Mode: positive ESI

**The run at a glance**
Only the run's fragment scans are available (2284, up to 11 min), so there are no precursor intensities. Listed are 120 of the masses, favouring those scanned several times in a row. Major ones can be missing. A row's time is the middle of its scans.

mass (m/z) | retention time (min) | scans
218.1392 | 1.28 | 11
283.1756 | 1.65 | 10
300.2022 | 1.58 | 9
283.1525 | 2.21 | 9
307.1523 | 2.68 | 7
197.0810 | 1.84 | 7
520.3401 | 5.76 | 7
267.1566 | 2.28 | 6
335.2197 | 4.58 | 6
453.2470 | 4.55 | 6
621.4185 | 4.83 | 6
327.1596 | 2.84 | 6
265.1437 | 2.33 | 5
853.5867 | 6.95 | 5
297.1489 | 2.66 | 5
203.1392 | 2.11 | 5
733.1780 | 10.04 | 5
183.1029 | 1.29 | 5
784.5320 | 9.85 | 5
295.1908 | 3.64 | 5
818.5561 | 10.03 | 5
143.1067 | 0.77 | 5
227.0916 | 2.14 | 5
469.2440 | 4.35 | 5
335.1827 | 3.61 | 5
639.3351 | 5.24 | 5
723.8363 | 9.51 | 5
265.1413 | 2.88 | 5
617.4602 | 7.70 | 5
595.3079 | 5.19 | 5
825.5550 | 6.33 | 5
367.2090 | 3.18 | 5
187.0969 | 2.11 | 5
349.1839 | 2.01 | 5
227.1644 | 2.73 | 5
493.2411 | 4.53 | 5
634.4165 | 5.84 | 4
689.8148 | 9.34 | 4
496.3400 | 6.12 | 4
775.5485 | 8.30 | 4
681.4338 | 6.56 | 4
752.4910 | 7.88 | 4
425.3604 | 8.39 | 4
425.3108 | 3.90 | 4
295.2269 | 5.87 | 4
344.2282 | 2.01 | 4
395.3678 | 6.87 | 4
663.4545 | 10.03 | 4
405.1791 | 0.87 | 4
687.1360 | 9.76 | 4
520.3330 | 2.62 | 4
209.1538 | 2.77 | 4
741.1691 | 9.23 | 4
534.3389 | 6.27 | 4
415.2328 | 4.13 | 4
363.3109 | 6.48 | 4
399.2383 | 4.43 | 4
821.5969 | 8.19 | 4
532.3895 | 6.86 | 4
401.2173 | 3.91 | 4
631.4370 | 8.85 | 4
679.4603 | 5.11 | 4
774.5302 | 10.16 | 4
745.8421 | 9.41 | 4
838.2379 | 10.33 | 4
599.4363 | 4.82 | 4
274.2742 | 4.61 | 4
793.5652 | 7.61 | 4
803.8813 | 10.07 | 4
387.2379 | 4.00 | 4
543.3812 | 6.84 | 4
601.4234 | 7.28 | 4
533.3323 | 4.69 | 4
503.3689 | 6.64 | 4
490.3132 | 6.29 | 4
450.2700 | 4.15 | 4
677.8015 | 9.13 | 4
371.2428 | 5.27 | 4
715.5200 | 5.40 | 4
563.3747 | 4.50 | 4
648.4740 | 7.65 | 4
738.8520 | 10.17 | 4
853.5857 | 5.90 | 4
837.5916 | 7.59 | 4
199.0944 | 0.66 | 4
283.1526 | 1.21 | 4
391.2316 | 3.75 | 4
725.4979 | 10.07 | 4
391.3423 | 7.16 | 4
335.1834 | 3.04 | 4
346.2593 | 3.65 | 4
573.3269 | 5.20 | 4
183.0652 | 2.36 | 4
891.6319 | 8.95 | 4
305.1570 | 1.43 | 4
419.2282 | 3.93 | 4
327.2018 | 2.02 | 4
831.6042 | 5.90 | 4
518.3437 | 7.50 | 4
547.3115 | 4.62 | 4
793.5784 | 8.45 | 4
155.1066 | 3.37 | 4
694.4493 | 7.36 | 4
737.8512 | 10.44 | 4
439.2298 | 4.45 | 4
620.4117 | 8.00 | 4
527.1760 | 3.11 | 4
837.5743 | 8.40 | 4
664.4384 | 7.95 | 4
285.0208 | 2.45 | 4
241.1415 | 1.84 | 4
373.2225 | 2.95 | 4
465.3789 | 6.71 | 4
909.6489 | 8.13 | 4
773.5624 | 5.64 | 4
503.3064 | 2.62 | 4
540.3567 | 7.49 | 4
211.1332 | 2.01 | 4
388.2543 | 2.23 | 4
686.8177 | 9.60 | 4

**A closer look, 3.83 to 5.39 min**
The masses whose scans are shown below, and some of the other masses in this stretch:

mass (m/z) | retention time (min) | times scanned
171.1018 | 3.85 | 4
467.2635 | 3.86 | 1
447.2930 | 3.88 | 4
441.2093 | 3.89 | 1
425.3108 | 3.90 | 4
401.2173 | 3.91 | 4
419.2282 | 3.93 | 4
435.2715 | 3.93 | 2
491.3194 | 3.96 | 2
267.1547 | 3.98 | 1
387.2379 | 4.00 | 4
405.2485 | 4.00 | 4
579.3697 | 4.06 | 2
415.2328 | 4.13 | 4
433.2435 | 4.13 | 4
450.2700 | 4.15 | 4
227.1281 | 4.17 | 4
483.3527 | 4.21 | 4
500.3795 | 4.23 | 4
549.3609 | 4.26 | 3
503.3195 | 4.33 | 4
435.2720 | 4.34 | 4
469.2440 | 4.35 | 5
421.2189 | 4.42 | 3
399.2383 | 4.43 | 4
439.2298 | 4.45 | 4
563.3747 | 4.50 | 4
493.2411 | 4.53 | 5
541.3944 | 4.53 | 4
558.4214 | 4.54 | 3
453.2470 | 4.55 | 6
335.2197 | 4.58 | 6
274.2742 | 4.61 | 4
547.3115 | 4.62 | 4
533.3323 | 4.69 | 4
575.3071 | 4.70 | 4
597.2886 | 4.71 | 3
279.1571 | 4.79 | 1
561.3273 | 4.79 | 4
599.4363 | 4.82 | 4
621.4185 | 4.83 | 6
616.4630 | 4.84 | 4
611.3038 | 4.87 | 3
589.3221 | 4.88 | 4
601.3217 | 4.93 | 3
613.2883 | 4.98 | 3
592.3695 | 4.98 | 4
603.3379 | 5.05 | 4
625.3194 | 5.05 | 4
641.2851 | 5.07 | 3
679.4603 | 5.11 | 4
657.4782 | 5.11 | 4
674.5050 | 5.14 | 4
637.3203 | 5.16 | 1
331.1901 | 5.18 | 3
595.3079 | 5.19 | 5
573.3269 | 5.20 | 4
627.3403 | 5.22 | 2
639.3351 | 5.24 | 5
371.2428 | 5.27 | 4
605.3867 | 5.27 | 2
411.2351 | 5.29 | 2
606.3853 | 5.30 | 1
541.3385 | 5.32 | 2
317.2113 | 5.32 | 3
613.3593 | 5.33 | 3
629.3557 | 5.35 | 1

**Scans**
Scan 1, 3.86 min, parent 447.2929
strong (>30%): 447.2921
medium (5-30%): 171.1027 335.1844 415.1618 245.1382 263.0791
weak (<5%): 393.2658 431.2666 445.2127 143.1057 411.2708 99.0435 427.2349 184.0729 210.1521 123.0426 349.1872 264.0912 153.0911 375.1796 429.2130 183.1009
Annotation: Losses from the precursor: 2 H2O to 411.2708. Small ions: 153.0911 C9H13O2+. No formula scored well. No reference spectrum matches.

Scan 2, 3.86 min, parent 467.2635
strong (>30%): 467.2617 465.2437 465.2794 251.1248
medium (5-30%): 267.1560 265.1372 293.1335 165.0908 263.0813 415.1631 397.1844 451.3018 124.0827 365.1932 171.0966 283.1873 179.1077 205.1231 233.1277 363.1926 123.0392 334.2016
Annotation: Ion formula probably C25H39O8+. Another ion of the same compound would help confirm this.

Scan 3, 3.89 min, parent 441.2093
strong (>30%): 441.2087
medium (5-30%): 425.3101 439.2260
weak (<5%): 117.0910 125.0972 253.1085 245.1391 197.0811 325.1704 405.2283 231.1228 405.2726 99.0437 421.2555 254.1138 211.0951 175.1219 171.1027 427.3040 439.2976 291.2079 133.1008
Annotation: Ion formula probably C20H34NaO9+. Another ion of the same compound would help confirm this.

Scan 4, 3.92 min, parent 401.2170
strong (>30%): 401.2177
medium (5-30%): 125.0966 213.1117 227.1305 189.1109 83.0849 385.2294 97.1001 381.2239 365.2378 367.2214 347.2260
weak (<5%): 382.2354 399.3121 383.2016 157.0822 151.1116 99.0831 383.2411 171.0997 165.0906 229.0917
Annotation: Ion formula probably C20H33O8+.

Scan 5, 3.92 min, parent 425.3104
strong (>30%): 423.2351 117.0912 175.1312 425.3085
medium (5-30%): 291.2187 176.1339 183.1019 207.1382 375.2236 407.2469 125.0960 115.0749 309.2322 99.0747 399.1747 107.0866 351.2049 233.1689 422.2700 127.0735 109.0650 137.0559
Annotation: Ion formula probably C21H45O8+.

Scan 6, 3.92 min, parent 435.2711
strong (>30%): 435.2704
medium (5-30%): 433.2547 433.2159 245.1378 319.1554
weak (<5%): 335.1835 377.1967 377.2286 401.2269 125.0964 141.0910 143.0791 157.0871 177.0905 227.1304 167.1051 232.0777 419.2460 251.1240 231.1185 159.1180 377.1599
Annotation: Ion formula probably C23H40NaO6+. A better scan would help confirm this.

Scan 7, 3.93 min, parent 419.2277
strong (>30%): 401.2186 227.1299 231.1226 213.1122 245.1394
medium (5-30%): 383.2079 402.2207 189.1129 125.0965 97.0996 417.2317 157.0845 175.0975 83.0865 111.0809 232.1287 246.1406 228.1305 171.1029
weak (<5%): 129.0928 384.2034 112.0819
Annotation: Ion formula probably C21H31N4O5+. A better scan would help confirm this. Estimated probability 0.81.
Annotated peaks: 401.2186 C21H29N4O4+ (H2O lost) | 383.2079 C21H27N4O3+ (2 H2O lost) | 245.1394 C13H17N4O+ (C8H14O4 lost) | 227.1299 C15H17NO+• | 189.1129 C10H13N4+ | 175.0975 C9H11N4+ | 125.0965 C8H13O+ | 111.0809 C7H11O+

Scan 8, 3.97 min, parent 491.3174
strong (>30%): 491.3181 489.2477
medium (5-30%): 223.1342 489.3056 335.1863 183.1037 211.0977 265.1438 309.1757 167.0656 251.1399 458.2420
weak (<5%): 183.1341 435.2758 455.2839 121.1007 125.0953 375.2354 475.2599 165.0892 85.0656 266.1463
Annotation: Small ions: 121.1007 C9H13+. No formula scored well. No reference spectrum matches.

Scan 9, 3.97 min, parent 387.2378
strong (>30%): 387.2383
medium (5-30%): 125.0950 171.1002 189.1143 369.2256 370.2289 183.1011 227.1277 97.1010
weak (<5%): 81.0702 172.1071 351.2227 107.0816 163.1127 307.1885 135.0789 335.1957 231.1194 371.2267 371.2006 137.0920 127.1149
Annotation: Ion formula probably C20H35O7+.

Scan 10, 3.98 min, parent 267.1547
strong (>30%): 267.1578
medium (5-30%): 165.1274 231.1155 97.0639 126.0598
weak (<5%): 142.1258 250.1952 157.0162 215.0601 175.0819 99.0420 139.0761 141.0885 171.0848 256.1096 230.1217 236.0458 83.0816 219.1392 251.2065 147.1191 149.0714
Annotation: No formula scored well. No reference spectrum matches.

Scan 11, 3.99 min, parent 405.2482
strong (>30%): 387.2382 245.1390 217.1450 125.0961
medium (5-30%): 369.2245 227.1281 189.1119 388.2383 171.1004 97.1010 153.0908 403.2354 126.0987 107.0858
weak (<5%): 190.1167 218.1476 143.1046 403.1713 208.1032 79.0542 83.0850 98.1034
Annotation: Ion formula probably C20H37O8+.
Annotated peaks: 387.2382 C20H35O7+ (H2O lost) | 369.2245 C20H33O6+ (2 H2O lost) | 227.1281 C12H19O4+ (C8H18O4 lost) | 189.1119 C9H17O4+ | 171.1004 C9H15O3+ | 153.0908 C9H13O2+ | 125.0961 C8H13O+ | 107.0858 C8H11+ | 97.1010 C7H13+

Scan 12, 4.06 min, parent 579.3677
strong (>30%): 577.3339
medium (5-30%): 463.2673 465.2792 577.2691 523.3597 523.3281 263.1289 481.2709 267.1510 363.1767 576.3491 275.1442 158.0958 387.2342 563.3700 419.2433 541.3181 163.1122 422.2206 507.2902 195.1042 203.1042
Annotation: Small ions: 158.0958 C11H12N+. No formula scored well. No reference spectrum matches.

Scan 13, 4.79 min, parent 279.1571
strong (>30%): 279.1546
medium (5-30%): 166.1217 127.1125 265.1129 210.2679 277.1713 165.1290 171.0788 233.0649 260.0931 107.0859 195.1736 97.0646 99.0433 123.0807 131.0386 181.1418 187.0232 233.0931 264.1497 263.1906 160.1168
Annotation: Ion formula probably C14H24NaO4+. This spectrum alone may not be enough to confirm it.

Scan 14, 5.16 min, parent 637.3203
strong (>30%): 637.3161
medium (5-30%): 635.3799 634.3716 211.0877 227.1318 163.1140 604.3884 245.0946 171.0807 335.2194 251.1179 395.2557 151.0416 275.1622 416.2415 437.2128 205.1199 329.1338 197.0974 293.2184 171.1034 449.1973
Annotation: No formula scored well. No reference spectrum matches.

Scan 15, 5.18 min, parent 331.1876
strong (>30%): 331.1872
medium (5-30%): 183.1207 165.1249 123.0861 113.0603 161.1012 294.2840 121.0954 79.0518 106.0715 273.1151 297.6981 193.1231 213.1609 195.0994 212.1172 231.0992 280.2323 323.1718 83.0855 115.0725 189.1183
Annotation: Ion formula probably C18H28NaO4+. A better scan would help confirm this.

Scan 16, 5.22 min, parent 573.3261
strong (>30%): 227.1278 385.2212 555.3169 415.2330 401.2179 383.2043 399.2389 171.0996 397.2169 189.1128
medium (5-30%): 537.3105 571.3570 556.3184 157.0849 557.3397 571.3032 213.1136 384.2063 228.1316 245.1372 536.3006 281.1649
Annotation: Ion formula probably C30H45N4O7+. A better scan would help confirm this. Estimated probability 0.73.
Annotated peaks: 555.3169 C30H43N4O6+ (H2O lost) | 415.2330 C22H31N4O4+ (C8H14O3 lost) | 401.2179 C21H29N4O4+ (C9H16O3 lost) | 399.2389 C22H31N4O3+ (C8H14O4 lost) | 397.2169 C28H29O2+ | 383.2043 C20H31O7+ (C10H14N4 lost) | 281.1649 C18H21N2O+ | 245.1372 C12H21O5+ | 213.1136 C12H13N4+ | 189.1128 C10H13N4+ | 157.0849 C8H13O3+

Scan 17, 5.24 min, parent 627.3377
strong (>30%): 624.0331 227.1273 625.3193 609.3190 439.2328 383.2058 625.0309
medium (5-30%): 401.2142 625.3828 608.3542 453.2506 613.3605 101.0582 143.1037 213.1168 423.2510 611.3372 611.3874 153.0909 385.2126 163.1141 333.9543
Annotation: Small ions: 153.0909 C9H13O2+. No formula scored well. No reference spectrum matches.

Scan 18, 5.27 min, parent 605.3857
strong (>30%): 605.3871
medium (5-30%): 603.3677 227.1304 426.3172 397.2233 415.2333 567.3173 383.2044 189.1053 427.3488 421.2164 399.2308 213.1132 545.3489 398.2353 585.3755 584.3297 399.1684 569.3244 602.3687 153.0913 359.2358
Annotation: Ion formula probably C29H58NaO11+. Another ion of the same compound would help confirm this.

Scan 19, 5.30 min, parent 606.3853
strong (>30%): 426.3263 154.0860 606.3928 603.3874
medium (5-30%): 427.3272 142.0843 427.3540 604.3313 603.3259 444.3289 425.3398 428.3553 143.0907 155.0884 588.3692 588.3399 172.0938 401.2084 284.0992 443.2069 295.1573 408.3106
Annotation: Small ions: 154.0860 C8H12NO2+. No formula scored well. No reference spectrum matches.

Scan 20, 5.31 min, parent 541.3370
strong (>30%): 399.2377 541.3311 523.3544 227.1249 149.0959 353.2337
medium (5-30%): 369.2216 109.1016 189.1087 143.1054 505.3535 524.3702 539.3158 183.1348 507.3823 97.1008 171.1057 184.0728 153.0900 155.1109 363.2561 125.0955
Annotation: Small ions: 149.0959 C10H13O+, 109.1016 C8H13+, 97.1008 C7H13+. No formula scored well. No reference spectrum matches.

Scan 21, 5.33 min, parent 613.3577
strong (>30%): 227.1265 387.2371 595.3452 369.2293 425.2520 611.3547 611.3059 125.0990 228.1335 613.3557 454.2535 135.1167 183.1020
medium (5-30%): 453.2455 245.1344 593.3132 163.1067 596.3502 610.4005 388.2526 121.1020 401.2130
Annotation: Losses from the precursor: H2O to 595.3452. Small ions: 163.1067 C6H15N2O3+, 135.1167 C10H15+. No formula scored well. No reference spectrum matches.

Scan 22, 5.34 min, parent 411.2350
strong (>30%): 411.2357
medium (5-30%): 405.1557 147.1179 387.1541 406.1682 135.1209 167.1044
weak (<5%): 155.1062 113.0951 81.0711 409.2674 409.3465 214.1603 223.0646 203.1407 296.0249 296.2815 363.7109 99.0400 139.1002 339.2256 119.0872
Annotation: Small ions: 155.1062 C9H15O2+. No formula scored well. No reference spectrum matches.

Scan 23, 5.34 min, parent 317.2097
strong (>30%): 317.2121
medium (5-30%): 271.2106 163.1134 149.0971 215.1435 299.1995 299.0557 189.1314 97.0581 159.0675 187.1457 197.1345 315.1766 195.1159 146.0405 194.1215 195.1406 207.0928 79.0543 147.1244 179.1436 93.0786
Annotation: Composition C20H29O3+; not identified further. A better scan would help confirm this.

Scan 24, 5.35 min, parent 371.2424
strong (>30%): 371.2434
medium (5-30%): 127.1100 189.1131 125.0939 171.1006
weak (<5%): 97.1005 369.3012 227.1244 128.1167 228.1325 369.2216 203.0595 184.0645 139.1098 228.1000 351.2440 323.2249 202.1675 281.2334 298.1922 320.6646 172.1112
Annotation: Ion formula probably C20H35O6+. A better scan would help confirm this.

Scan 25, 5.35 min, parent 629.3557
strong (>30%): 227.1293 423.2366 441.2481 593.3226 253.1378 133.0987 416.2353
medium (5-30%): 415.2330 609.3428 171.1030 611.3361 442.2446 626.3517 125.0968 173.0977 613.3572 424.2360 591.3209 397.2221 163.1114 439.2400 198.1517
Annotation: Small ions: 163.1114 C11H15O+. No formula scored well. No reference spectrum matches.

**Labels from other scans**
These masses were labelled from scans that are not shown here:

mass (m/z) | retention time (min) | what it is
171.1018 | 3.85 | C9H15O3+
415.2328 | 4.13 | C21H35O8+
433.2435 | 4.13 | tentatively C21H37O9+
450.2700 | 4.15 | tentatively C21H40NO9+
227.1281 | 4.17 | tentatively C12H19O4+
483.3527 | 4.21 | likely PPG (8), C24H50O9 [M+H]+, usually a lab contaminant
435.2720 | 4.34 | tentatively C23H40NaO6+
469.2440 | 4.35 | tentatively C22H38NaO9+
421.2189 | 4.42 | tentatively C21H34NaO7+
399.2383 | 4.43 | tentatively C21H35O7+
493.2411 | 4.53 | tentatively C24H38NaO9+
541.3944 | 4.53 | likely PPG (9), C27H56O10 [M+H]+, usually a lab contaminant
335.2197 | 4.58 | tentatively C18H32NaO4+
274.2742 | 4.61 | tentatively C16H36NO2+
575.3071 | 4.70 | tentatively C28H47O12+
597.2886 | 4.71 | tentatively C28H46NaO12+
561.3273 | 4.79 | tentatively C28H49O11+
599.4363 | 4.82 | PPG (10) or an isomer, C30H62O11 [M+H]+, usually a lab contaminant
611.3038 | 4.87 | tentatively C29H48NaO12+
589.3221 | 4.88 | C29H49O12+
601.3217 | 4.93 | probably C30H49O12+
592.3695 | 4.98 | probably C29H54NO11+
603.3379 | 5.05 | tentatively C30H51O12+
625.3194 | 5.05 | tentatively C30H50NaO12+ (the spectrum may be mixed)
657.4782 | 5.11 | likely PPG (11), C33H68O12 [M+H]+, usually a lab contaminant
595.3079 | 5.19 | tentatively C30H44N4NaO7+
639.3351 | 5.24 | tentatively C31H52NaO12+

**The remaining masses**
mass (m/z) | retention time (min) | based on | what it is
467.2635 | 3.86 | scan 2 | tentatively C25H39O8+
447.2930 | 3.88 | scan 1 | not assigned
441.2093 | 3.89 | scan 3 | tentatively C20H34NaO9+
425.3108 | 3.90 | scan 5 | tentatively C21H45O8+
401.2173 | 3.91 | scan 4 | tentatively C20H33O8+
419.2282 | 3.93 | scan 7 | tentatively C21H31N4O5+
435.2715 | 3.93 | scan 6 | tentatively C23H40NaO6+
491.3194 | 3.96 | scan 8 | not assigned
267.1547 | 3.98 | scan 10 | not assigned
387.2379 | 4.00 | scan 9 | tentatively C20H35O7+
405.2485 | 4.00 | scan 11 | tentatively C20H37O8+
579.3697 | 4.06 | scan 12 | not assigned
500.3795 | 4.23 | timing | probably [M+NH4]+ of the molecule that gives 483.3527 (likely PPG (8)), usually a lab contaminant
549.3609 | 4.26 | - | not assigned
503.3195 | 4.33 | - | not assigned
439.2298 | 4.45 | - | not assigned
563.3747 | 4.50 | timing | probably [M+Na]+ of the molecule that gives 541.3944 (likely PPG (9)), usually a lab contaminant
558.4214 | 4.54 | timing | probably [M+NH4]+ of the molecule that gives 541.3944 (likely PPG (9)), usually a lab contaminant
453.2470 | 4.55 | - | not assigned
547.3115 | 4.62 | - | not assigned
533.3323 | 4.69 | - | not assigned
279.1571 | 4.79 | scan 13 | tentatively C14H24NaO4+
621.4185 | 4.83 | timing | probably [M+Na]+ of the molecule that gives 599.4363 (PPG (10) or an isomer), usually a lab contaminant
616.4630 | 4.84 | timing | probably [M+NH4]+ of the molecule that gives 599.4363 (PPG (10) or an isomer), usually a lab contaminant
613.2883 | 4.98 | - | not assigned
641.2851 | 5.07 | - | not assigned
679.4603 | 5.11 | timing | probably [M+Na]+ of the molecule that gives 657.4782 (likely PPG (11)), usually a lab contaminant
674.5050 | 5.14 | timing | probably [M+NH4]+ of the molecule that gives 657.4782 (likely PPG (11)), usually a lab contaminant
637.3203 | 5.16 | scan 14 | not assigned
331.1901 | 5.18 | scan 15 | tentatively C18H28NaO4+
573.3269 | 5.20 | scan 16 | tentatively C30H45N4O7+
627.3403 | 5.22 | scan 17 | not assigned
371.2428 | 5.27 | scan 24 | tentatively C20H35O6+
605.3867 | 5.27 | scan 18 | tentatively C29H58NaO11+
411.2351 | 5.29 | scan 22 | not assigned
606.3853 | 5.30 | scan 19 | not assigned
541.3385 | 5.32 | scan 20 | not assigned
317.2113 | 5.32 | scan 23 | probably C20H29O3+
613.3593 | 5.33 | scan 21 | not assigned
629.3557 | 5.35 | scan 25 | not assigned

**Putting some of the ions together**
- At 4.21 min, 2 masses probably come from one molecule, likely PPG (8) (C24H50O9), usually a lab contaminant: 483.3527 [M+H]+ and 500.3795 [M+NH4]+.
- At 4.53 min, 3 masses probably come from one molecule, likely PPG (9) (C27H56O10), usually a lab contaminant: 541.3944 [M+H]+, 563.3747 [M+Na]+ and 558.4214 [M+NH4]+.
- At 4.82 min, 3 masses probably come from one molecule, PPG (10) or an isomer (C30H62O11), usually a lab contaminant: 599.4363 [M+H]+, 621.4185 [M+Na]+ and 616.4630 [M+NH4]+.
- At 5.11 min, 3 masses probably come from one molecule, likely PPG (11) (C33H68O12), usually a lab contaminant: 657.4782 [M+H]+, 679.4603 [M+Na]+ and 674.5050 [M+NH4]+.